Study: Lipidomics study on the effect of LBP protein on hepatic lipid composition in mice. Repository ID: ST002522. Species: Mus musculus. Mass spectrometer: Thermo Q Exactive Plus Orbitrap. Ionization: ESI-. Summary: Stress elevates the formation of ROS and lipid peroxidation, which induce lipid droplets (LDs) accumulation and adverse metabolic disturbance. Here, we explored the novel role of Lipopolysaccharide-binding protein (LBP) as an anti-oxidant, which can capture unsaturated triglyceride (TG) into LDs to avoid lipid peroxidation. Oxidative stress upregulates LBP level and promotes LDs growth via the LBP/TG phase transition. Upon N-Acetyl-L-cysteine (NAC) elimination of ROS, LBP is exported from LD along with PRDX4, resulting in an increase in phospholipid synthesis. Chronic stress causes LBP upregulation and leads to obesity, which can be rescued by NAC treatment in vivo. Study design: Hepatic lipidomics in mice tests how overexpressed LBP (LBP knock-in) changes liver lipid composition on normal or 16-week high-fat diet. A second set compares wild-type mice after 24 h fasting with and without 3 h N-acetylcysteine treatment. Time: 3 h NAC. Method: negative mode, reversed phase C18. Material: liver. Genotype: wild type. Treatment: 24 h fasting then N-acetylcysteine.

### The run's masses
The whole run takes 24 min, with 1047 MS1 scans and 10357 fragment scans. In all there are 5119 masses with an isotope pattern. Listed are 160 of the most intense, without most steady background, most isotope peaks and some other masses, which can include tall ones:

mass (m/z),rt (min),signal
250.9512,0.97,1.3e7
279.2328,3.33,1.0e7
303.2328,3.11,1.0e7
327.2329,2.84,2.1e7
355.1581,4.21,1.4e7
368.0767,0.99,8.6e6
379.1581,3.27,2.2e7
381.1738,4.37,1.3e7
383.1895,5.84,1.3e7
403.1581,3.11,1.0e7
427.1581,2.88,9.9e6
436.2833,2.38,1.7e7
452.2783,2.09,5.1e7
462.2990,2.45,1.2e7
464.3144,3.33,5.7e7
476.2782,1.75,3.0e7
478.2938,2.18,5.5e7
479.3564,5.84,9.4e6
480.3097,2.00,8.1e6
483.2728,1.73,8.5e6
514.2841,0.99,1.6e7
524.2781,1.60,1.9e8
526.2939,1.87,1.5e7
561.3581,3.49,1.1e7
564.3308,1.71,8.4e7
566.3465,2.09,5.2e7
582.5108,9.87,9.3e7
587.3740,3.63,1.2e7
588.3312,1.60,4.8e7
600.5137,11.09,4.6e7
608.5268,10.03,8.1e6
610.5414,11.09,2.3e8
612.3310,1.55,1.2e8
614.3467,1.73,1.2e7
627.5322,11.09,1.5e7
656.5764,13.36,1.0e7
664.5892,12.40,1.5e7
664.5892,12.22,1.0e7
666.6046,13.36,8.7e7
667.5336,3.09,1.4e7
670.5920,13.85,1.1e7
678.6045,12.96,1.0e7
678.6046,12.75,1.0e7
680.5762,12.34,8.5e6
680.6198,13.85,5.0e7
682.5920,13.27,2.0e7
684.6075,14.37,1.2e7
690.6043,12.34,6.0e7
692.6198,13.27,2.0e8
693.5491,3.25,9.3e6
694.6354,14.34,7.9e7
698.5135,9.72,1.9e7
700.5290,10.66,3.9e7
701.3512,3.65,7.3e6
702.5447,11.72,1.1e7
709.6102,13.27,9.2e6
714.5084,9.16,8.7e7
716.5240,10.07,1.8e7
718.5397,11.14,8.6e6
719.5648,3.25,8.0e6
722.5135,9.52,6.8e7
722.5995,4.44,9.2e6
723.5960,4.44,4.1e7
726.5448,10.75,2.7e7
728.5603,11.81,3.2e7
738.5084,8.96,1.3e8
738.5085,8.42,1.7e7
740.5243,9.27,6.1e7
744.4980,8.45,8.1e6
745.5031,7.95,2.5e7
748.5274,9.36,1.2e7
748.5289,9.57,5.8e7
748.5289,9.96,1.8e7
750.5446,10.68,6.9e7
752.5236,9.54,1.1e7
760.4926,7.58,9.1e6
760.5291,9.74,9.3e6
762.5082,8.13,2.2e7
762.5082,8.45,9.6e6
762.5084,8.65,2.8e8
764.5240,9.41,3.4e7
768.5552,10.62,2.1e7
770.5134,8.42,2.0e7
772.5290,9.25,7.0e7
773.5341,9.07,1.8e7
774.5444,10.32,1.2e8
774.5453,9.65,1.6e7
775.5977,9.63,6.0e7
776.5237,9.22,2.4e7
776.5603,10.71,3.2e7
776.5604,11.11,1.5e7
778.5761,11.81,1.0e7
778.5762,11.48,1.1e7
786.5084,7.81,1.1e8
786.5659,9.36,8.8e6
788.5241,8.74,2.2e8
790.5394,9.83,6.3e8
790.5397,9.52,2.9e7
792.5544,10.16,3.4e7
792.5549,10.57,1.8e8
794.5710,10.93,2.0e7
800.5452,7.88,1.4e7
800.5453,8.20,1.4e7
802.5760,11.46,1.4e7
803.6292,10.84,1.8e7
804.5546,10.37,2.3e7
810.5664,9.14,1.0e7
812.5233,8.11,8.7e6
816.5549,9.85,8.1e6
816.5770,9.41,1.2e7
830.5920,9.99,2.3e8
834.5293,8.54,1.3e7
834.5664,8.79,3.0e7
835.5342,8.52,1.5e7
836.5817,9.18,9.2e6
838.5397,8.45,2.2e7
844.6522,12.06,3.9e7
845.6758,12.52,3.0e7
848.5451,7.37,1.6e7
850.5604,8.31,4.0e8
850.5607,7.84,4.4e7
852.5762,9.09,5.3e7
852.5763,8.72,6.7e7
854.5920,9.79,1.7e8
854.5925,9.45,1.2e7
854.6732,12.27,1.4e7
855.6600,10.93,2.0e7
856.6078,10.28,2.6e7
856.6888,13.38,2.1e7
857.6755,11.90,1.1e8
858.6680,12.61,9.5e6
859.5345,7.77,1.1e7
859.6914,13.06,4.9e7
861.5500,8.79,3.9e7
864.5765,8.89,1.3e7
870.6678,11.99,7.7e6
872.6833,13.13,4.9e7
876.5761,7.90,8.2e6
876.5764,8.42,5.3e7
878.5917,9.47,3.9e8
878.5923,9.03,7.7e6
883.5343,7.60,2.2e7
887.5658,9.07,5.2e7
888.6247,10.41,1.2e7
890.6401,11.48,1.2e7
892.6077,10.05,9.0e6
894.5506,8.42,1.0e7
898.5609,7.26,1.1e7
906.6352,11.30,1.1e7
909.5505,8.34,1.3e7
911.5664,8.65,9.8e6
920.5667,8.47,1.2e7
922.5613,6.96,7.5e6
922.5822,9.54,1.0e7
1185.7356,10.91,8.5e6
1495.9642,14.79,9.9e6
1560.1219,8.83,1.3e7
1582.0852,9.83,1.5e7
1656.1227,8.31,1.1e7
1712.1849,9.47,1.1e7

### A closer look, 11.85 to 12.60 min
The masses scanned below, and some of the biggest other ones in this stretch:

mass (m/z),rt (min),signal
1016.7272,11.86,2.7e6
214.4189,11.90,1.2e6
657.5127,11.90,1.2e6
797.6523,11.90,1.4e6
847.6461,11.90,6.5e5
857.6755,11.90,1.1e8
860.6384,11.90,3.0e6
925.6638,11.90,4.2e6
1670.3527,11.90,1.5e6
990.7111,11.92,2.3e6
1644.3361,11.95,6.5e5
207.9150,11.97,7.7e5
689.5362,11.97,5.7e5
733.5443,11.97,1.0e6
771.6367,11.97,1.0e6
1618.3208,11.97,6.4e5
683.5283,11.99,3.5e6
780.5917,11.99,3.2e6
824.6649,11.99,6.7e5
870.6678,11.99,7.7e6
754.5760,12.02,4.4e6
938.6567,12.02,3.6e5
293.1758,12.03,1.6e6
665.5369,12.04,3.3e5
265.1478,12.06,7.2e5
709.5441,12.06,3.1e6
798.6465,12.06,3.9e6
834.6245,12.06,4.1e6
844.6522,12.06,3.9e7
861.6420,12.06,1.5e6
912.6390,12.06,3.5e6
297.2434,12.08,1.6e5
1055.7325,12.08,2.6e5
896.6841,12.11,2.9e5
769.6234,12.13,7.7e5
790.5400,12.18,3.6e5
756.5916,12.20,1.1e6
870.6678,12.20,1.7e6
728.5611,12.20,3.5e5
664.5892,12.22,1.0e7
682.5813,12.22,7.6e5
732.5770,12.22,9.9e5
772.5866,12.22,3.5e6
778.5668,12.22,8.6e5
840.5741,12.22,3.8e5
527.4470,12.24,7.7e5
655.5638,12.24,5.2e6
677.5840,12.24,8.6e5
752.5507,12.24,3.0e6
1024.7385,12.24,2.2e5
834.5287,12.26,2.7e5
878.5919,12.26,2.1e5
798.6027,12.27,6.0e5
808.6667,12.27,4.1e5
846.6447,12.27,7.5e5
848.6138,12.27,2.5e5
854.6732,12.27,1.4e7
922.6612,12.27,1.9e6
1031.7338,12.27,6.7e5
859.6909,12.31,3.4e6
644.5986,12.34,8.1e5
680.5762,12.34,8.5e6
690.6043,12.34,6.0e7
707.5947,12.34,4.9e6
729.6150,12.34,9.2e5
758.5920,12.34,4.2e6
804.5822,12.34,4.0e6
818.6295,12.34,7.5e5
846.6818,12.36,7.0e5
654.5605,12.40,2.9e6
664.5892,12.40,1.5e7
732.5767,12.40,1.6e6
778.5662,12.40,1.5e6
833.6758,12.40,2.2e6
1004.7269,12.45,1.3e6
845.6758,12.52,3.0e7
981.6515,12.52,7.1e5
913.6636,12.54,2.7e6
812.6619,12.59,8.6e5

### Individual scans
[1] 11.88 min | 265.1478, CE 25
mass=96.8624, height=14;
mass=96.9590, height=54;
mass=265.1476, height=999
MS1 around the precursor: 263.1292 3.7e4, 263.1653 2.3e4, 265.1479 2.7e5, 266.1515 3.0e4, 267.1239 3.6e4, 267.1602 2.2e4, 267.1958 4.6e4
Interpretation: Likely inorganic or metal-containing ion. A better scan would help confirm this. Estimated probability 0.78.

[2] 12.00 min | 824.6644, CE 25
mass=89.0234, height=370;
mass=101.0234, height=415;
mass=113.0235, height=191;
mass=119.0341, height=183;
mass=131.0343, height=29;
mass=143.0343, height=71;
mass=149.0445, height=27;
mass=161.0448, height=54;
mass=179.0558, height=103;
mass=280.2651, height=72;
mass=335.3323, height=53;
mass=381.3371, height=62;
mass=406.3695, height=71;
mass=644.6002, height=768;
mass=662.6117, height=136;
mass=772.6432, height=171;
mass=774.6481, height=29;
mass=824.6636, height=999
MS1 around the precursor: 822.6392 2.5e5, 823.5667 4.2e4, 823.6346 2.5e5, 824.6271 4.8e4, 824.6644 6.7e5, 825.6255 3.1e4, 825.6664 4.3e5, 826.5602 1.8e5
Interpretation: Composition C48H90NO9-; not identified further. Estimated probability 0.97.
Fragment ions: m/z 824.6636 precursor | m/z 406.3695 C26H48NO2- | m/z 381.3371 C24H45O3- | m/z 335.3323 C23H43O- | m/z 280.2651 C18H34NO- | m/z 179.0558 C6H11O6- | m/z 161.0448 C6H9O5- | m/z 143.0343 C6H7O4- | m/z 119.0341 C4H7O4- | m/z 113.0235 C5H5O3- | m/z 101.0234 C4H5O3- | m/z 89.0234 C3H5O3-

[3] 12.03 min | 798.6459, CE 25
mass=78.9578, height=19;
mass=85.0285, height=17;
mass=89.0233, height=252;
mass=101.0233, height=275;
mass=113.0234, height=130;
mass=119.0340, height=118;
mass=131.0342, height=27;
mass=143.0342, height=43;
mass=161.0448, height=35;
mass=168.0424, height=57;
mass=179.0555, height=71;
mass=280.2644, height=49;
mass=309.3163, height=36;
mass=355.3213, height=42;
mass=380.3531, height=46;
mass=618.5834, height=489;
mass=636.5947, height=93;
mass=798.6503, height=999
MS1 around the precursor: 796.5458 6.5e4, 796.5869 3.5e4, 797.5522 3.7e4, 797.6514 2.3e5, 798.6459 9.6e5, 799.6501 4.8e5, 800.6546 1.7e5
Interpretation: Likely the lipid HexCer 40:1;O3 (C46H89NO9, [M-H]-). Estimated probability 0.89.
Fragment ions: m/z 798.6503 precursor | m/z 636.5947 C40H78NO4- | m/z 618.5834 C40H76NO3- | m/z 380.3531 C24H46NO2- | m/z 355.3213 C22H43O3- | m/z 309.3163 C21H41O- | m/z 280.2644 C18H34NO- | m/z 179.0555 C6H11O6- | m/z 168.0424 C8H8O4-• | m/z 161.0448 C6H9O5- | m/z 143.0342 C6H7O4- | m/z 131.0342 C5H7O4- | m/z 119.0340 C4H7O4- | m/z 113.0234 C5H5O3- | m/z 101.0233 C4H5O3-

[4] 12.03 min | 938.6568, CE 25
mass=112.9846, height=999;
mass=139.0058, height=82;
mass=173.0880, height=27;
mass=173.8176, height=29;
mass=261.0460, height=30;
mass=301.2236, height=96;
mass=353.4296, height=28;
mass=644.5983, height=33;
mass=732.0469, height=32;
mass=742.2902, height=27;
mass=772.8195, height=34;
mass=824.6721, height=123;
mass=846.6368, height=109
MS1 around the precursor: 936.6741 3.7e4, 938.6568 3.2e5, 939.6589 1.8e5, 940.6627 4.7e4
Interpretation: Appears at about the same time as scan 2, and together they fit one molecule, C48H91NO9, as [M-H]- there and [M+CF3COO]- here. Likely the lipid HexCer 42:2;O3 (C48H91NO9, [M+CF3COO]-). This ion alone may not settle the call. Estimated probability 0.87.
Fragment ions: m/z 846.6368 C48H88F2O9-• | m/z 112.9846 C2F3O2-

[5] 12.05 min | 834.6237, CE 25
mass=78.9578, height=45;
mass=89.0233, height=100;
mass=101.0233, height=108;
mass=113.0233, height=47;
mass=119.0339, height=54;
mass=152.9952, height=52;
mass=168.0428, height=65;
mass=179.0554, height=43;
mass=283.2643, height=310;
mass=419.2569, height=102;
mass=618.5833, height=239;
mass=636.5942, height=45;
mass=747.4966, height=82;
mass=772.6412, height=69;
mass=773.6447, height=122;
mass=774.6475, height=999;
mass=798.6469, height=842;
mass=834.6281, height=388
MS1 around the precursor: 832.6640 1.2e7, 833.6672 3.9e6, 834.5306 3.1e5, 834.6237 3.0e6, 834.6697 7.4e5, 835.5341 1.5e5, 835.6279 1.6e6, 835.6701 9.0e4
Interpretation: Elutes with scan 3, and the two masses fit one molecule, C46H89NO9, as [M-H]- there and [M+Cl]- here. Likely the lipid HexCer 40:1;O3 (C46H89NO9, [M+Cl]-). This ion alone may not settle the call. Estimated probability 0.82.
Fragment ions: m/z 834.6281 precursor | m/z 798.6469 C46H88NO9- (loss of HCl) | m/z 774.6475 C44H88NO9- (loss of C2HCl) | m/z 636.5942 C40H78NO4- | m/z 618.5833 C40H76NO3- | m/z 419.2569 C22H40ClO5- | m/z 283.2643 C18H35O2- | m/z 179.0554 C6H11O6- | m/z 168.0428 C5H11ClNO3- | m/z 152.9952 C4H6ClO4- | m/z 119.0339 C4H7O4-

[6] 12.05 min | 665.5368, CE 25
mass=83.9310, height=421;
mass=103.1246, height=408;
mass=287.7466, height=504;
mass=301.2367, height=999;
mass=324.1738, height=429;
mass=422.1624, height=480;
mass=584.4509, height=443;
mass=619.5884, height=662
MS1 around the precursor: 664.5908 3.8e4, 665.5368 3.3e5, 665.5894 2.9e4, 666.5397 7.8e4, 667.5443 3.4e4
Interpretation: Ion formula probably C40H73O7-. A better scan would help confirm this. Much of the strong signal is not assigned to this ion.

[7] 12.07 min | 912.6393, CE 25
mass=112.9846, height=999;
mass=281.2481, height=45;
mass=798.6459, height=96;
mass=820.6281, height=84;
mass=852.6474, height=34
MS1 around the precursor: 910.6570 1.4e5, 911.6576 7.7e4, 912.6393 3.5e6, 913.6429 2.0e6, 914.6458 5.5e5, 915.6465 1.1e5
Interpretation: Elutes with scan 3, and the two masses fit one molecule, C46H89NO9, as [M-H]- there and [M+CF3COO]- here. Likely the lipid HexCer 40:1;O3 (C46H89NO9, [M+CF3COO]-). This ion alone may not settle the call. Estimated probability 0.82.
Fragment ions: m/z 281.2481 C18H33O2- | m/z 112.9846 C2F3O2-

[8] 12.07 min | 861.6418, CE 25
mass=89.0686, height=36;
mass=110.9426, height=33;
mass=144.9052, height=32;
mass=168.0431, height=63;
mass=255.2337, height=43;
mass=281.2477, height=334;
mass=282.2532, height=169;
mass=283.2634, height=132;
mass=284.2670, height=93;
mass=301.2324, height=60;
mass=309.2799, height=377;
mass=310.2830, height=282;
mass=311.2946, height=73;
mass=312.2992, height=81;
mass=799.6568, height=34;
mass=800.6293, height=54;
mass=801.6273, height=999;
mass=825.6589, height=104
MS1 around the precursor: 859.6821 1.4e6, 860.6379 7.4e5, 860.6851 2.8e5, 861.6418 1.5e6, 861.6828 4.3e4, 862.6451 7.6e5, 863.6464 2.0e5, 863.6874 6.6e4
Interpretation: Appears at about the same time as scan 3, and together they fit one molecule, C46H89NO9, as [M-H]- there and [M+NO3]- here. Without that clue: Ion formula probably C47H91NO10P-. What was isolated is the M+1 isotope of that ion.

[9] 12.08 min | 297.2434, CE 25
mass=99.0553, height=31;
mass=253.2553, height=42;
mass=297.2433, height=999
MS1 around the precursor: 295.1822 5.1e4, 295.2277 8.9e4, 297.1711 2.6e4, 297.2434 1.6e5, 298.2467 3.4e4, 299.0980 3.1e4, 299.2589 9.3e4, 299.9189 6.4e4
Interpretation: Composition C18H33O3-; not identified further. A better scan would help confirm this.

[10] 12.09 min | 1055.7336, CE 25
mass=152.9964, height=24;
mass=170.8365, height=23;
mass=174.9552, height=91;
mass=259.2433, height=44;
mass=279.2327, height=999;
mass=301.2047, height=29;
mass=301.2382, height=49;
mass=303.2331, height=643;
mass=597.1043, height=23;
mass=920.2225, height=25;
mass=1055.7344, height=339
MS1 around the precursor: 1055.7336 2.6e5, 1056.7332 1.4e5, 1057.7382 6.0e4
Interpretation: Likely formula C62H105O11P ([M-H]-, ion C62H104O11P-). Estimated probability 0.96. Likely class: Glycerophospholipids.
Fragment ions: m/z 1055.7344 precursor | m/z 303.2331 C20H31O2- | m/z 301.2382 C17H33O4- | m/z 279.2327 C18H31O2- | m/z 259.2433 C19H31-

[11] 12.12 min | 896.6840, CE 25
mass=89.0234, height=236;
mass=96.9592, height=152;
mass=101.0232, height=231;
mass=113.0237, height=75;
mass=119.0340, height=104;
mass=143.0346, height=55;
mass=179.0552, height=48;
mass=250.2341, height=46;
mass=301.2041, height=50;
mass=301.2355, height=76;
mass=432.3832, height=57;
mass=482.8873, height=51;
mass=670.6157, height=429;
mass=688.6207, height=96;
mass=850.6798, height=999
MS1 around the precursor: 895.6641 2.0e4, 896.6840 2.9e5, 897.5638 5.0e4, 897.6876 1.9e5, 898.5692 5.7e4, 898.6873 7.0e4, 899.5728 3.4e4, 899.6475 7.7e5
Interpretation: Ion formula probably C51H94NO11-.

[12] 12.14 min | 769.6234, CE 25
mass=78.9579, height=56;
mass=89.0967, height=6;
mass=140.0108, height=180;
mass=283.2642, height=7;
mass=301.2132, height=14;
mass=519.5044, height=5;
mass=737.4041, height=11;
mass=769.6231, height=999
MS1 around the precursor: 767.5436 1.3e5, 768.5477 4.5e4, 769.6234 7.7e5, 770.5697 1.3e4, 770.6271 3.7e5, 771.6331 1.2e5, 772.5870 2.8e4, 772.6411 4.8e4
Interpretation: Likely the lipid PE-Cer 42:2;O2 (C44H87N2O6P, [M-H]-). Estimated probability 0.84.
Fragment ions: m/z 769.6231 precursor | m/z 140.0108 C2H7NO4P-

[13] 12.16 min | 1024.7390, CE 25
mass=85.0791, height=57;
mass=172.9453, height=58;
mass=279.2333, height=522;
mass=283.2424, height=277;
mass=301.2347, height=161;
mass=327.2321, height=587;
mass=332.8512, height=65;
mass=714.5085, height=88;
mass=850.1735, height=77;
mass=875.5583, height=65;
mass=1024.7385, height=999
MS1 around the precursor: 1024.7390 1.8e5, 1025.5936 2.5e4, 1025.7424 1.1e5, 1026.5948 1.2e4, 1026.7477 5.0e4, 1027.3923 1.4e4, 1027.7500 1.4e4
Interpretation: Likely formula C61H104NO9P ([M-H]-, ion C61H103NO9P-). Estimated probability 0.78.
Fragment ions: m/z 1024.7385 precursor | m/z 327.2321 C22H31O2- | m/z 283.2424 C21H31- | m/z 279.2333 C18H31O2-
Candidates for C61H104NO9P [M-H]-, with the chance of each: CCC=CCC=CCC=CCC=CCC=CCC=CCCC(=O)OC(COC(=O)CCCCCCCC=CCC=CCCCCC)COP(=O)(O)OCCNC(=O)CCCCCCCCCCCCCCC, p=0.22 | CCC=CCC=CCC=CCC=CCC=CCC=CCCC(=O)OC(COC(=O)CCCCCCCC=CC=CCCCCCC)COP(=O)(O)OCCNC(=O)CCCCCCCCCCCCCCC, p=0.09 | CCC=CCC=CCC=CCC=CCC=CCC=CCCC(=O)OCC(COP(=O)(O)OCCNC(=O)CCCCCCCCCCCCCCC)OC(=O)CCCCCCCC=CCC=CCCCCC, p=0.07 | CCC=CCC=CCC=CCC=CCC=CCC=CCCC(=O)OCC(COP(=O)(O)OCCNC(=O)CCCCCCCCCCC)OC(=O)CCCCCCCCCCCC=CCC=CCCCCC, p=0.05 | CCC=CCC=CCC=CCC=CCC=CCC=CCCC(=O)NCCOP(=O)(O)OCC(COC(=O)CCCCCCCC=CC=CCCCCCC)OC(=O)CCCCCCCCCCCCCCC, p=0.03 | none of these, p=0.54

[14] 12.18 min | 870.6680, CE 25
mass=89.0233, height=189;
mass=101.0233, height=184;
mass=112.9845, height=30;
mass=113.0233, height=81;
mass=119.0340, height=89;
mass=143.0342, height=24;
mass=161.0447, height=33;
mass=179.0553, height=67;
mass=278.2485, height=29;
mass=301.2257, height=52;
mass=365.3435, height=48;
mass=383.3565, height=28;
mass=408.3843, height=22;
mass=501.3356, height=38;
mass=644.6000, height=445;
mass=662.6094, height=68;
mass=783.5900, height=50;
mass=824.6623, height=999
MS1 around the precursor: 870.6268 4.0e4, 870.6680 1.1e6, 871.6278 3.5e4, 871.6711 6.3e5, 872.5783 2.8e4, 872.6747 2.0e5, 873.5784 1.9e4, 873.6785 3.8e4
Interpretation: Composition C49H92NO11-; not identified further. Estimated probability 1.00. Likely class: Sphingolipids.
Fragment ions: m/z 824.6623 C48H90NO9- (loss of CH2O2) | m/z 662.6094 C42H80NO4- | m/z 644.6000 C42H78NO3- | m/z 179.0553 C6H11O6- | m/z 119.0340 C4H7O4-

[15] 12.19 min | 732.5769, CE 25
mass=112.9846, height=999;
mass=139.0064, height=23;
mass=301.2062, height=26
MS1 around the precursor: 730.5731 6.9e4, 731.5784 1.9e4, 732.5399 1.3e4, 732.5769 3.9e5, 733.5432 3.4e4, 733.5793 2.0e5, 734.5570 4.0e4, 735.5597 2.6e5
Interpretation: Composition C42H79NNaO7-; not identified further. This ion alone may not settle the call. Estimated probability 0.97.
Fragment ions: m/z 112.9846 C2H2NaO4-

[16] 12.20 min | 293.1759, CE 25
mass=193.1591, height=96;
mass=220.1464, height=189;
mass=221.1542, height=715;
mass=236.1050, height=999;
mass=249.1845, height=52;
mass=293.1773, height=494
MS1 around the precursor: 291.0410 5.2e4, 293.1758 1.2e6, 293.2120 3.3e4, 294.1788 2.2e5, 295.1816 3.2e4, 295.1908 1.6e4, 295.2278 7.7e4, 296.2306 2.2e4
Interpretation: Composition C17H25O4-; not identified further. Estimated probability 1.00.
Fragment ions: m/z 293.1773 precursor | m/z 236.1050 C13H16O4-• | m/z 221.1542 C14H21O2- (loss of C3H4O2) | m/z 220.1464 C14H20O2-• | m/z 193.1591 C13H21O-

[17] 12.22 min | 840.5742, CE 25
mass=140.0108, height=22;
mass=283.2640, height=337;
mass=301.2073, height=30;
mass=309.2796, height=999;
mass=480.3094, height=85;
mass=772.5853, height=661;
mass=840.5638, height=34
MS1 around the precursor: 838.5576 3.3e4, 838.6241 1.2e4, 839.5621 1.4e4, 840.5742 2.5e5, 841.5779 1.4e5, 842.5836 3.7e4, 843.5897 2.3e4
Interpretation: Ion formula probably C44H84NNaO10P-. This ion alone may not settle the call. Estimated probability 0.63.
Fragment ions: m/z 840.5638 precursor | m/z 480.3094 C23H47NO7P- | m/z 309.2796 C20H37O2- | m/z 283.2640 C18H35O2-

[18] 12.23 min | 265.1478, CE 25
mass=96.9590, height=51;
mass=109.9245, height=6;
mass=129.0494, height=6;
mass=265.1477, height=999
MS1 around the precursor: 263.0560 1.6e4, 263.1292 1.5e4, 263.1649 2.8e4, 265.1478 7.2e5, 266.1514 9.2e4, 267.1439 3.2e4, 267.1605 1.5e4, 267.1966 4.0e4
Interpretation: Ion formula probably C12H25O4S-. Estimated probability 0.51.
Fragment ions: m/z 265.1477 precursor | m/z 96.9590 HO4S-
Candidates for C12H26O4S [M-H]-, with the chance of each: Dodecyl sulfate, CCCCCCCCCCCCOS(=O)(=O)O, p=0.29 | none of these, p=0.71

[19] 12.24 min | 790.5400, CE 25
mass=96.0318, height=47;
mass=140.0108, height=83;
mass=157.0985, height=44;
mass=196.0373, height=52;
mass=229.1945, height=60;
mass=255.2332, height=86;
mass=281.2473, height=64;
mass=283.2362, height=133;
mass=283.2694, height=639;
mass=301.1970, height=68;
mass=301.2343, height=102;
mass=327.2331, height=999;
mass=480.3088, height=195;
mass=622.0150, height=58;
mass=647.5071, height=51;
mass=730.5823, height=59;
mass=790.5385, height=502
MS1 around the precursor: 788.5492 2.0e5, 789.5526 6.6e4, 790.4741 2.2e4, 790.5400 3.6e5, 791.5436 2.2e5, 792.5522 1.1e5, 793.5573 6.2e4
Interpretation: Likely formula C45H78NO8P ([M-H]-, ion C45H77NO8P-). Estimated probability 0.97. Likely class: Glycerophospholipids.
Fragment ions: m/z 790.5385 precursor | m/z 480.3088 C23H47NO7P- | m/z 327.2331 C22H31O2- | m/z 255.2332 C16H31O2- | m/z 196.0373 C5H11NO5P- | m/z 140.0108 C2H7NO4P-

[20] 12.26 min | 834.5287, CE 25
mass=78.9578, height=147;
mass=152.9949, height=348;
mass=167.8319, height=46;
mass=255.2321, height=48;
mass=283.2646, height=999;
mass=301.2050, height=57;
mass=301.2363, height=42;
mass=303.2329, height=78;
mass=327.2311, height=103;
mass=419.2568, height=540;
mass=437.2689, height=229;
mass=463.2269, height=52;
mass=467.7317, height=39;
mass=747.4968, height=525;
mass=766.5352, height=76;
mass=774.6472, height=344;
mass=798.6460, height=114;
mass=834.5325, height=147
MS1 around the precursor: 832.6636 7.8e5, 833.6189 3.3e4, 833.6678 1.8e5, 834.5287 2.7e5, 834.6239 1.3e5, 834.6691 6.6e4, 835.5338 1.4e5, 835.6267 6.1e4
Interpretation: Lipid: PS 18:0_22:6 (C46H78NO10P, [M-H]-).
Fragment ions: m/z 834.5325 precursor | m/z 747.4968 C43H72O8P- (loss of C3H5NO2) | m/z 437.2689 C28H37O4- | m/z 419.2568 C21H40O6P- | m/z 327.2311 C15H36O5P- | m/z 303.2329 C20H31O2- | m/z 283.2646 C18H35O2- | m/z 255.2321 C16H31O2- | m/z 152.9949 C3H6O5P-

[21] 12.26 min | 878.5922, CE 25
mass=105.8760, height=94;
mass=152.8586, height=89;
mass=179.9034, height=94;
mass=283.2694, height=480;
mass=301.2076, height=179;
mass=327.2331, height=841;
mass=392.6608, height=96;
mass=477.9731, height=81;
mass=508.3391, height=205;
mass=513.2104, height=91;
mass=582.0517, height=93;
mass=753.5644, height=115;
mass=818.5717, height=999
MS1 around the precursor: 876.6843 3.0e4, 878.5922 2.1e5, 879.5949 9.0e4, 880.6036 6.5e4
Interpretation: Likely formula C48H84NO8P ([M+HCOO]-, ion C49H85NO10P-). Estimated probability 0.93. Likely class: Glycerophospholipids.
Fragment ions: m/z 818.5717 C47H81NO8P- (loss of C2H4O2) | m/z 508.3391 C25H51NO7P- | m/z 327.2331 C22H31O2-

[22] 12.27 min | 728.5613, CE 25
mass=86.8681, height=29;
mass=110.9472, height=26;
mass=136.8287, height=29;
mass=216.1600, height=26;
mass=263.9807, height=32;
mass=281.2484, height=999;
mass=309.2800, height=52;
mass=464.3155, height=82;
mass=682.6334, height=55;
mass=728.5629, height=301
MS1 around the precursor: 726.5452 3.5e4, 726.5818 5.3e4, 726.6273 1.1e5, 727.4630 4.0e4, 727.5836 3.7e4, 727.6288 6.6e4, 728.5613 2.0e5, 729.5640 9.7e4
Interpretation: Likely formula C41H80NO7P ([M-H]-, ion C41H79NO7P-). Estimated probability 0.98. Likely class: Glycerophospholipids.
Fragment ions: m/z 728.5629 precursor | m/z 464.3155 C23H47NO6P- | m/z 309.2800 C20H37O2- | m/z 281.2484 C18H33O2-

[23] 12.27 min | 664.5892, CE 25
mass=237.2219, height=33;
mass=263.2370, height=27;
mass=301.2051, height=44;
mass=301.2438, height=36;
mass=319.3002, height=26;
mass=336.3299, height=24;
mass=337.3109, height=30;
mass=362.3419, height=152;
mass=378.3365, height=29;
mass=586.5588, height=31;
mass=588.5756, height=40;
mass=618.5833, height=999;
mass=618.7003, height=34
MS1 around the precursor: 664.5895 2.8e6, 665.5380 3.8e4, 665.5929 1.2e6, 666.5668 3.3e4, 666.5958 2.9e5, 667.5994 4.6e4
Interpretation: Composition C41H78NO5-; not identified further. Estimated probability 1.00. Likely class: Sphingolipids.
Fragment ions: m/z 618.5833 C40H76NO3- (loss of CH2O2) | m/z 362.3419 C24H44NO-

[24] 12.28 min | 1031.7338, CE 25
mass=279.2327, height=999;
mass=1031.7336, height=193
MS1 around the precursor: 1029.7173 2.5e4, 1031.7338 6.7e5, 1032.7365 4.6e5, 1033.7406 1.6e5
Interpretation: Likely formula C60H105O11P ([M-H]-, ion C60H104O11P-). Estimated probability 0.78.
Fragment ions: m/z 1031.7336 precursor | m/z 279.2327 C18H31O2-
Candidates for C60H105O11P [M-H]-, with the chance of each: CCC=CCC=CCC=CCC=CCCCCC(=O)OC(COC(=O)CCCCCCCC=CCC=CCCCCC)COP(=O)(O)OCC(CO)OC(=O)CCCCCCCCCCCCCCCCC, p=0.24 | CCC=CCC=CCC=CCC=CCCCCC(=O)OCC(COP(=O)(O)OCC(CO)OC(=O)CCCCCCCCCCCCCCCCC)OC(=O)CCCCCCCC=CCC=CCCCCC, p=0.07 | CCCCCC=CCC=CCCCCCCCC(=O)OCC(COP(=O)(O)OCC(CO)OC(=O)CCCCCCCC=CCC=CCCCCC)OC(=O)CCCCCCCC=CCC=CCCCCC, p=0.04 | none of these, p=0.65

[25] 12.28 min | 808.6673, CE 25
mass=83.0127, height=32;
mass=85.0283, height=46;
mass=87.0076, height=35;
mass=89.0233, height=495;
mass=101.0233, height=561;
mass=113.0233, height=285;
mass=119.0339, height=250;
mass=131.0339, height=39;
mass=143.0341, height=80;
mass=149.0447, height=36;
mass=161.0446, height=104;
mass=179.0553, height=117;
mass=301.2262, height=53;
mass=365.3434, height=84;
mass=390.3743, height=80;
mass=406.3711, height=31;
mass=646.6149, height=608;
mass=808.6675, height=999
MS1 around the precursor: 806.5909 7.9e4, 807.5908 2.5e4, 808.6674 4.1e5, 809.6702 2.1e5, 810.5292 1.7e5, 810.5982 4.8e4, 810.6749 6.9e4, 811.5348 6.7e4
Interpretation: Lipid HexCer 42:2;O2 (C48H91NO8, [M-H]-); chains and positions are not fixed. Estimated probability 0.92.
Fragment ions: m/z 808.6675 precursor | m/z 646.6149 C42H80NO3- | m/z 390.3743 C26H48NO- | m/z 179.0553 C6H11O6- | m/z 161.0446 C6H9O5- | m/z 149.0447 C5H9O5- | m/z 143.0341 C6H7O4- | m/z 131.0339 C5H7O4- | m/z 119.0339 C4H7O4- | m/z 113.0233 C5H5O3-

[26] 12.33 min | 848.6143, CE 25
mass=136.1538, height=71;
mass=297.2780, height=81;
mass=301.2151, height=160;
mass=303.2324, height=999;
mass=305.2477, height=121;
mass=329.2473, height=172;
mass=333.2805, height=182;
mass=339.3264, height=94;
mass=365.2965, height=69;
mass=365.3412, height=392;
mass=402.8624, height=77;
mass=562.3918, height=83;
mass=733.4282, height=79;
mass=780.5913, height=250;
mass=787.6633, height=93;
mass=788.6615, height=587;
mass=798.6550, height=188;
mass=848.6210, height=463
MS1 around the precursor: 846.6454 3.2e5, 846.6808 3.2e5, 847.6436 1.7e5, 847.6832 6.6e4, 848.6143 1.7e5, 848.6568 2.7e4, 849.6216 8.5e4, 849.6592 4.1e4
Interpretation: Likely the lipid PE 44:5 (C49H88NO8P, [M-H]-). Estimated probability 0.89.
Fragment ions: m/z 848.6210 precursor | m/z 780.5913 C45H83NO7P- (loss of C4H4O) | m/z 365.3412 C24H45O2- | m/z 339.3264 C22H43O2- | m/z 333.2805 C22H37O2- | m/z 329.2473 C22H33O2- | m/z 305.2477 C20H33O2- | m/z 303.2324 C20H31O2-

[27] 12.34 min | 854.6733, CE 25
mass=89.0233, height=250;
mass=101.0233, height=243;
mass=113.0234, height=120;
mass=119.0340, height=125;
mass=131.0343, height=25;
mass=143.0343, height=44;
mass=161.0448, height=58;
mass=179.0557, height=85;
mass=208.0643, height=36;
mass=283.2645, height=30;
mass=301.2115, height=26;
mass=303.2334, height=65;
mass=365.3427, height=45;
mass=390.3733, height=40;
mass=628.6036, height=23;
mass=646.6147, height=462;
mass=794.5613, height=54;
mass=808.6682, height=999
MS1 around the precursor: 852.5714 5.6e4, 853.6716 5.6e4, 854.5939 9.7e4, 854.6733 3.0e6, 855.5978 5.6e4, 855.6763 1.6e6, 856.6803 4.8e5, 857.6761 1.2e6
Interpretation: Appears at about the same time as scan 25, and together they fit one molecule, C48H91NO8, as [M-H]- there and [M+HCOO]- here. That would make the ion C49H92NO10-.
Fragment ions: m/z 808.6682 C48H90NO8- (loss of CH2O2) | m/z 646.6147 C42H80NO3- | m/z 390.3733 C26H48NO- | m/z 365.3427 C24H45O2- | m/z 303.2334 C20H31O2- | m/z 179.0557 C6H11O6- | m/z 161.0448 C6H9O5- | m/z 143.0343 C6H7O4- | m/z 119.0340 C4H7O4- | m/z 113.0234 C5H5O3- | m/z 101.0233 C4H5O3- | m/z 89.0233 C3H5O3-

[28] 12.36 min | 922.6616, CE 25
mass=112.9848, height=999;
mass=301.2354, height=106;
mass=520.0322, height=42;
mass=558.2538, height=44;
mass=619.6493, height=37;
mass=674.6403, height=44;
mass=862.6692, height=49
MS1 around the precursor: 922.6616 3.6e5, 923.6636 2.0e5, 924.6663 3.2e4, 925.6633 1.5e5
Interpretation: Comes out with scan 25, and the two masses fit one molecule, C48H91NO8, as [M-H]- there and [M+CF3COO]- here. Going by this scan only: Composition C50H93NNaO12-; not identified further. This ion alone may not settle the call. Estimated probability 0.95.
Fragment ions: m/z 558.2538 C24H41NNaO12- | m/z 112.9848 C2H2NaO4-

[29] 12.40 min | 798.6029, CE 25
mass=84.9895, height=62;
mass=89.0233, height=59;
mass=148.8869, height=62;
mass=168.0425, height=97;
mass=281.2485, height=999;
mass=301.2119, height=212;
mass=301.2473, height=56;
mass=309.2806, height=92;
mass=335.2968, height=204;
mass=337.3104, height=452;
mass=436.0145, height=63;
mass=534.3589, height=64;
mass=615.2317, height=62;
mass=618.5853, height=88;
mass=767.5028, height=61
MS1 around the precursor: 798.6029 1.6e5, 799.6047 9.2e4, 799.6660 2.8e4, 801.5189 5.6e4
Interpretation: Likely formula C45H86NO8P ([M-H]-, ion C45H85NO8P-). Estimated probability 0.95. Likely class: Glycerophospholipids.
Fragment ions: m/z 337.3104 C22H41O2- | m/z 309.2806 C20H37O2- | m/z 281.2485 C18H33O2- | m/z 168.0425 C4H11NO4P-

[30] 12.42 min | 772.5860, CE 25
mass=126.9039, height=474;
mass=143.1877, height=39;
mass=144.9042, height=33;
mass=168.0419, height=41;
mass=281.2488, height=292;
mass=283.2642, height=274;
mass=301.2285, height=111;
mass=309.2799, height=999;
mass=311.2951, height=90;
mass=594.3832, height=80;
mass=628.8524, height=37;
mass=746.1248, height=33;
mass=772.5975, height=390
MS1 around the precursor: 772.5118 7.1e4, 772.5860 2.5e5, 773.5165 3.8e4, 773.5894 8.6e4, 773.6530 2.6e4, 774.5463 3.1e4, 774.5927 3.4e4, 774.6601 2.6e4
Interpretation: Composition C43H83NO8P-; not identified further. Estimated probability 1.00. Likely class: Glycerophospholipids.
Fragment ions: m/z 311.2951 C20H39O2- | m/z 309.2799 C20H37O2- | m/z 283.2642 C18H35O2- | m/z 281.2488 C18H33O2-

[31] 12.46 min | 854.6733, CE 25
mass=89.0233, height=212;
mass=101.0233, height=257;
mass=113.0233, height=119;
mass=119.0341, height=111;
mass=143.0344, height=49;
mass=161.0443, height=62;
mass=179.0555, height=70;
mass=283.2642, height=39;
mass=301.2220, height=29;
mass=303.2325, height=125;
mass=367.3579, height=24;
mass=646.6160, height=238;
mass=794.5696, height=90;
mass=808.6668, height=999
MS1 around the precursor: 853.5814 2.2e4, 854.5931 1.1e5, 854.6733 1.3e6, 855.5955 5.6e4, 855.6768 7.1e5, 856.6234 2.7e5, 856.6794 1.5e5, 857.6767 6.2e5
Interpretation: Comes out with scan 25, and the two masses fit one molecule, C48H91NO8, as [M-H]- there and [M+HCOO]- here. The ion is then C49H92NO10-.
Fragment ions: m/z 808.6668 C48H90NO8- (loss of CH2O2) | m/z 303.2325 C20H31O2- | m/z 179.0555 C6H11O6- | m/z 143.0344 C6H7O4- | m/z 119.0341 C4H7O4- | m/z 113.0233 C5H5O3-

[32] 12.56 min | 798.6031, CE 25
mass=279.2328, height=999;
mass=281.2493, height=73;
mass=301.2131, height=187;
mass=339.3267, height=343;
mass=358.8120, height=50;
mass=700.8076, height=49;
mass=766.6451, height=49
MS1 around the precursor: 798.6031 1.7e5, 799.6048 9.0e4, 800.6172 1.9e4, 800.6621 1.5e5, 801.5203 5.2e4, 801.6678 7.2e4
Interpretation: Likely formula C45H86NO8P ([M-H]-, ion C45H85NO8P-). Estimated probability 0.98. Likely class: Glycerophospholipids.
Fragment ions: m/z 339.3267 C22H43O2- | m/z 281.2493 C18H33O2- | m/z 279.2328 C18H31O2-

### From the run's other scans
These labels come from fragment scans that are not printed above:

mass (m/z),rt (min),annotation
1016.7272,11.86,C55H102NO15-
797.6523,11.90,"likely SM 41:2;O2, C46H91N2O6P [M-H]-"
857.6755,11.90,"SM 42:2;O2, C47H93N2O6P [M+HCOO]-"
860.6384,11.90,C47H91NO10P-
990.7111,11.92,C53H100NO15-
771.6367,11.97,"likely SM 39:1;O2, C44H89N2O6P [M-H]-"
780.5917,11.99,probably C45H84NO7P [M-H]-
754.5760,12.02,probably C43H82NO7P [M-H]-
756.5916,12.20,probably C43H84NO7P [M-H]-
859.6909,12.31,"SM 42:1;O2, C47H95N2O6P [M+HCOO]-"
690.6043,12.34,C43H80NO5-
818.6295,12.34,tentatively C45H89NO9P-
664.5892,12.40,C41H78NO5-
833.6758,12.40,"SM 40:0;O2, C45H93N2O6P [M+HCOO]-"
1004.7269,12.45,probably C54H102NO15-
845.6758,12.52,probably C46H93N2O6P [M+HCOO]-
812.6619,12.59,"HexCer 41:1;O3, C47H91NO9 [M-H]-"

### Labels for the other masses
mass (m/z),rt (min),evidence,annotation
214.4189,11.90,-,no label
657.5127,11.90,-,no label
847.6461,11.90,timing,probably [M+Cl]- of the molecule that gives 857.6755 (SM 42:2;O2)
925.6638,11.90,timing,probably [M+HCOO+HCOONa]- of the molecule that gives 857.6755 (SM 42:2;O2)
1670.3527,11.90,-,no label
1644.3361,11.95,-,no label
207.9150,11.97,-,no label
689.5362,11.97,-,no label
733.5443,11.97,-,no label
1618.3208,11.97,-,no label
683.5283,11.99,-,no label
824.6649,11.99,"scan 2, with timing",probably [M-H]- of the molecule that gives 938.6567 (likely HexCer 42:2;O3)
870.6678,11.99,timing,probably [M+HCOO]- of the molecule that gives 938.6567 (likely HexCer 42:2;O3)
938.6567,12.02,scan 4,"likely HexCer 42:2;O3, C48H91NO9 [M+CF3COO]-"
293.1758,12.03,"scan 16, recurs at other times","C17H25O4- (perhaps background, or a peak's tail)"
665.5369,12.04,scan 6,tentatively C40H73O7- (the spectrum may be mixed)
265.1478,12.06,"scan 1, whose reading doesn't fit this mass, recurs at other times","no label (perhaps background, or a peak's tail)"
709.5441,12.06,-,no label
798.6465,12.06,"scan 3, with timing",probably [M-H]- of the molecule that gives 834.6245 (likely HexCer 40:1;O3)
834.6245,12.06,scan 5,"likely HexCer 40:1;O3, C46H89NO9 [M+Cl]-"
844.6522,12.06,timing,probably [M+HCOO]- of the molecule that gives 834.6245 (likely HexCer 40:1;O3)
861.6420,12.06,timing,probably [M+NO3]- of the molecule that gives 834.6245 (likely HexCer 40:1;O3)
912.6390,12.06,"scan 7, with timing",probably [M+CF3COO]- of the molecule that gives 834.6245 (likely HexCer 40:1;O3)
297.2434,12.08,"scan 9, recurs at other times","probably C18H33O3- (perhaps background, or a peak's tail)"
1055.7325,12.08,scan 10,probably C62H105O11P [M-H]-
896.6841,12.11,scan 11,tentatively C51H94NO11-
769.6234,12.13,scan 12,"likely PE-Cer 42:2;O2, C44H87N2O6P [M-H]-"
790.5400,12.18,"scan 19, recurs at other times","probably C45H78NO8P [M-H]- (perhaps background, or a peak's tail)"
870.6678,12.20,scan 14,C49H92NO11-
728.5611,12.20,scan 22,probably C41H80NO7P [M-H]-
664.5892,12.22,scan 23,C41H78NO5-
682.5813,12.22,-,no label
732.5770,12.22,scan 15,probably C42H79NNaO7-
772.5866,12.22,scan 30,C43H83NO8P-
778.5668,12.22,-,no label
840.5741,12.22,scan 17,tentatively C44H84NNaO10P-
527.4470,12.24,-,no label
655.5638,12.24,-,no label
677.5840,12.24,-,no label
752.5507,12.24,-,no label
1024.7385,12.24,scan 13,probably C61H104NO9P [M-H]-
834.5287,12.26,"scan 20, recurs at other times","PS 18:0_22:6, C46H78NO10P [M-H]- (perhaps background, or a peak's tail)"
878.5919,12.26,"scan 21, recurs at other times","probably C48H84NO8P [M+HCOO]- (perhaps background, or a peak's tail)"
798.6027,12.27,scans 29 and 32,probably C45H86NO8P [M-H]-
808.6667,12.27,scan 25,"HexCer 42:2;O2, C48H91NO8 [M-H]-"
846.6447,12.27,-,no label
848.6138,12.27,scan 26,"likely PE 44:5, C49H88NO8P [M-H]-"
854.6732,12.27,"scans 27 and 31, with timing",probably [M+HCOO]- of the molecule that gives 808.6667 (HexCer 42:2;O2)
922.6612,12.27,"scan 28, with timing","probably C50H93NNaO12-, though it may just be [M+CF3COO]- of the molecule that gives 808.6667 (HexCer 42:2;O2)"
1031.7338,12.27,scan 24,probably C60H105O11P [M-H]-
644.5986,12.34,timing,probably [M-H]- of the molecule that gives 690.6043 (C42H79NO3)
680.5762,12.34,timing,probably [M+Cl]- of the molecule that gives 690.6043 (C42H79NO3)
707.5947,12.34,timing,probably [M+NO3]- of the molecule that gives 690.6043 (C42H79NO3)
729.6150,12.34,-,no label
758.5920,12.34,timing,probably [M+HCOO+HCOONa]- of the molecule that gives 690.6043 (C42H79NO3)
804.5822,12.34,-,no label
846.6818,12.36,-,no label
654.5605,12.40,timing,probably [M+Cl]- of the molecule that gives 664.5892 (C40H77NO3)
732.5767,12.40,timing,probably [M+HCOO+HCOONa]- of the molecule that gives 664.5892 (C40H77NO3)
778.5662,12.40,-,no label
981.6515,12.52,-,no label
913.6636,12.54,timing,probably [M+HCOO+HCOONa]- of the molecule that gives 845.6758 (C46H93N2O6P)

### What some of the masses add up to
- At 11.90 min, 3 masses probably come from one molecule, SM 42:2;O2 (C47H93N2O6P): 857.6755 [M+HCOO]-, 847.6461 [M+Cl]- and 925.6638 [M+HCOO+HCOONa]-.
- At 12.02 min, 3 masses probably come from one molecule, likely HexCer 42:2;O3 (C48H91NO9): 938.6567 [M+CF3COO]-, 824.6649 [M-H]- and 870.6678 [M+HCOO]-.
- At 12.06 min, 5 masses probably come from one molecule, likely HexCer 40:1;O3 (C46H89NO9): 834.6245 [M+Cl]-, 798.6465 [M-H]-, 844.6522 [M+HCOO]-, 861.6420 [M+NO3]- and 912.6390 [M+CF3COO]-.
- At 12.27 min, 2 masses probably come from one molecule, HexCer 42:2;O2 (C48H91NO8): 808.6667 [M-H]- and 854.6732 [M+HCOO]-.
- At 12.34 min, 5 masses probably come from one molecule, C42H79NO3: 690.6043 [M+HCOO]-, 644.5986 [M-H]-, 680.5762 [M+Cl]-, 707.5947 [M+NO3]- and 758.5920 [M+HCOO+HCOONa]-.
- At 12.40 min, 3 masses probably come from one molecule, C40H77NO3: 664.5892 [M+HCOO]-, 654.5605 [M+Cl]- and 732.5767 [M+HCOO+HCOONa]-.
- At 12.52 min, 2 masses probably come from one molecule, C46H93N2O6P: 845.6758 [M+HCOO]- and 913.6636 [M+HCOO+HCOONa]-.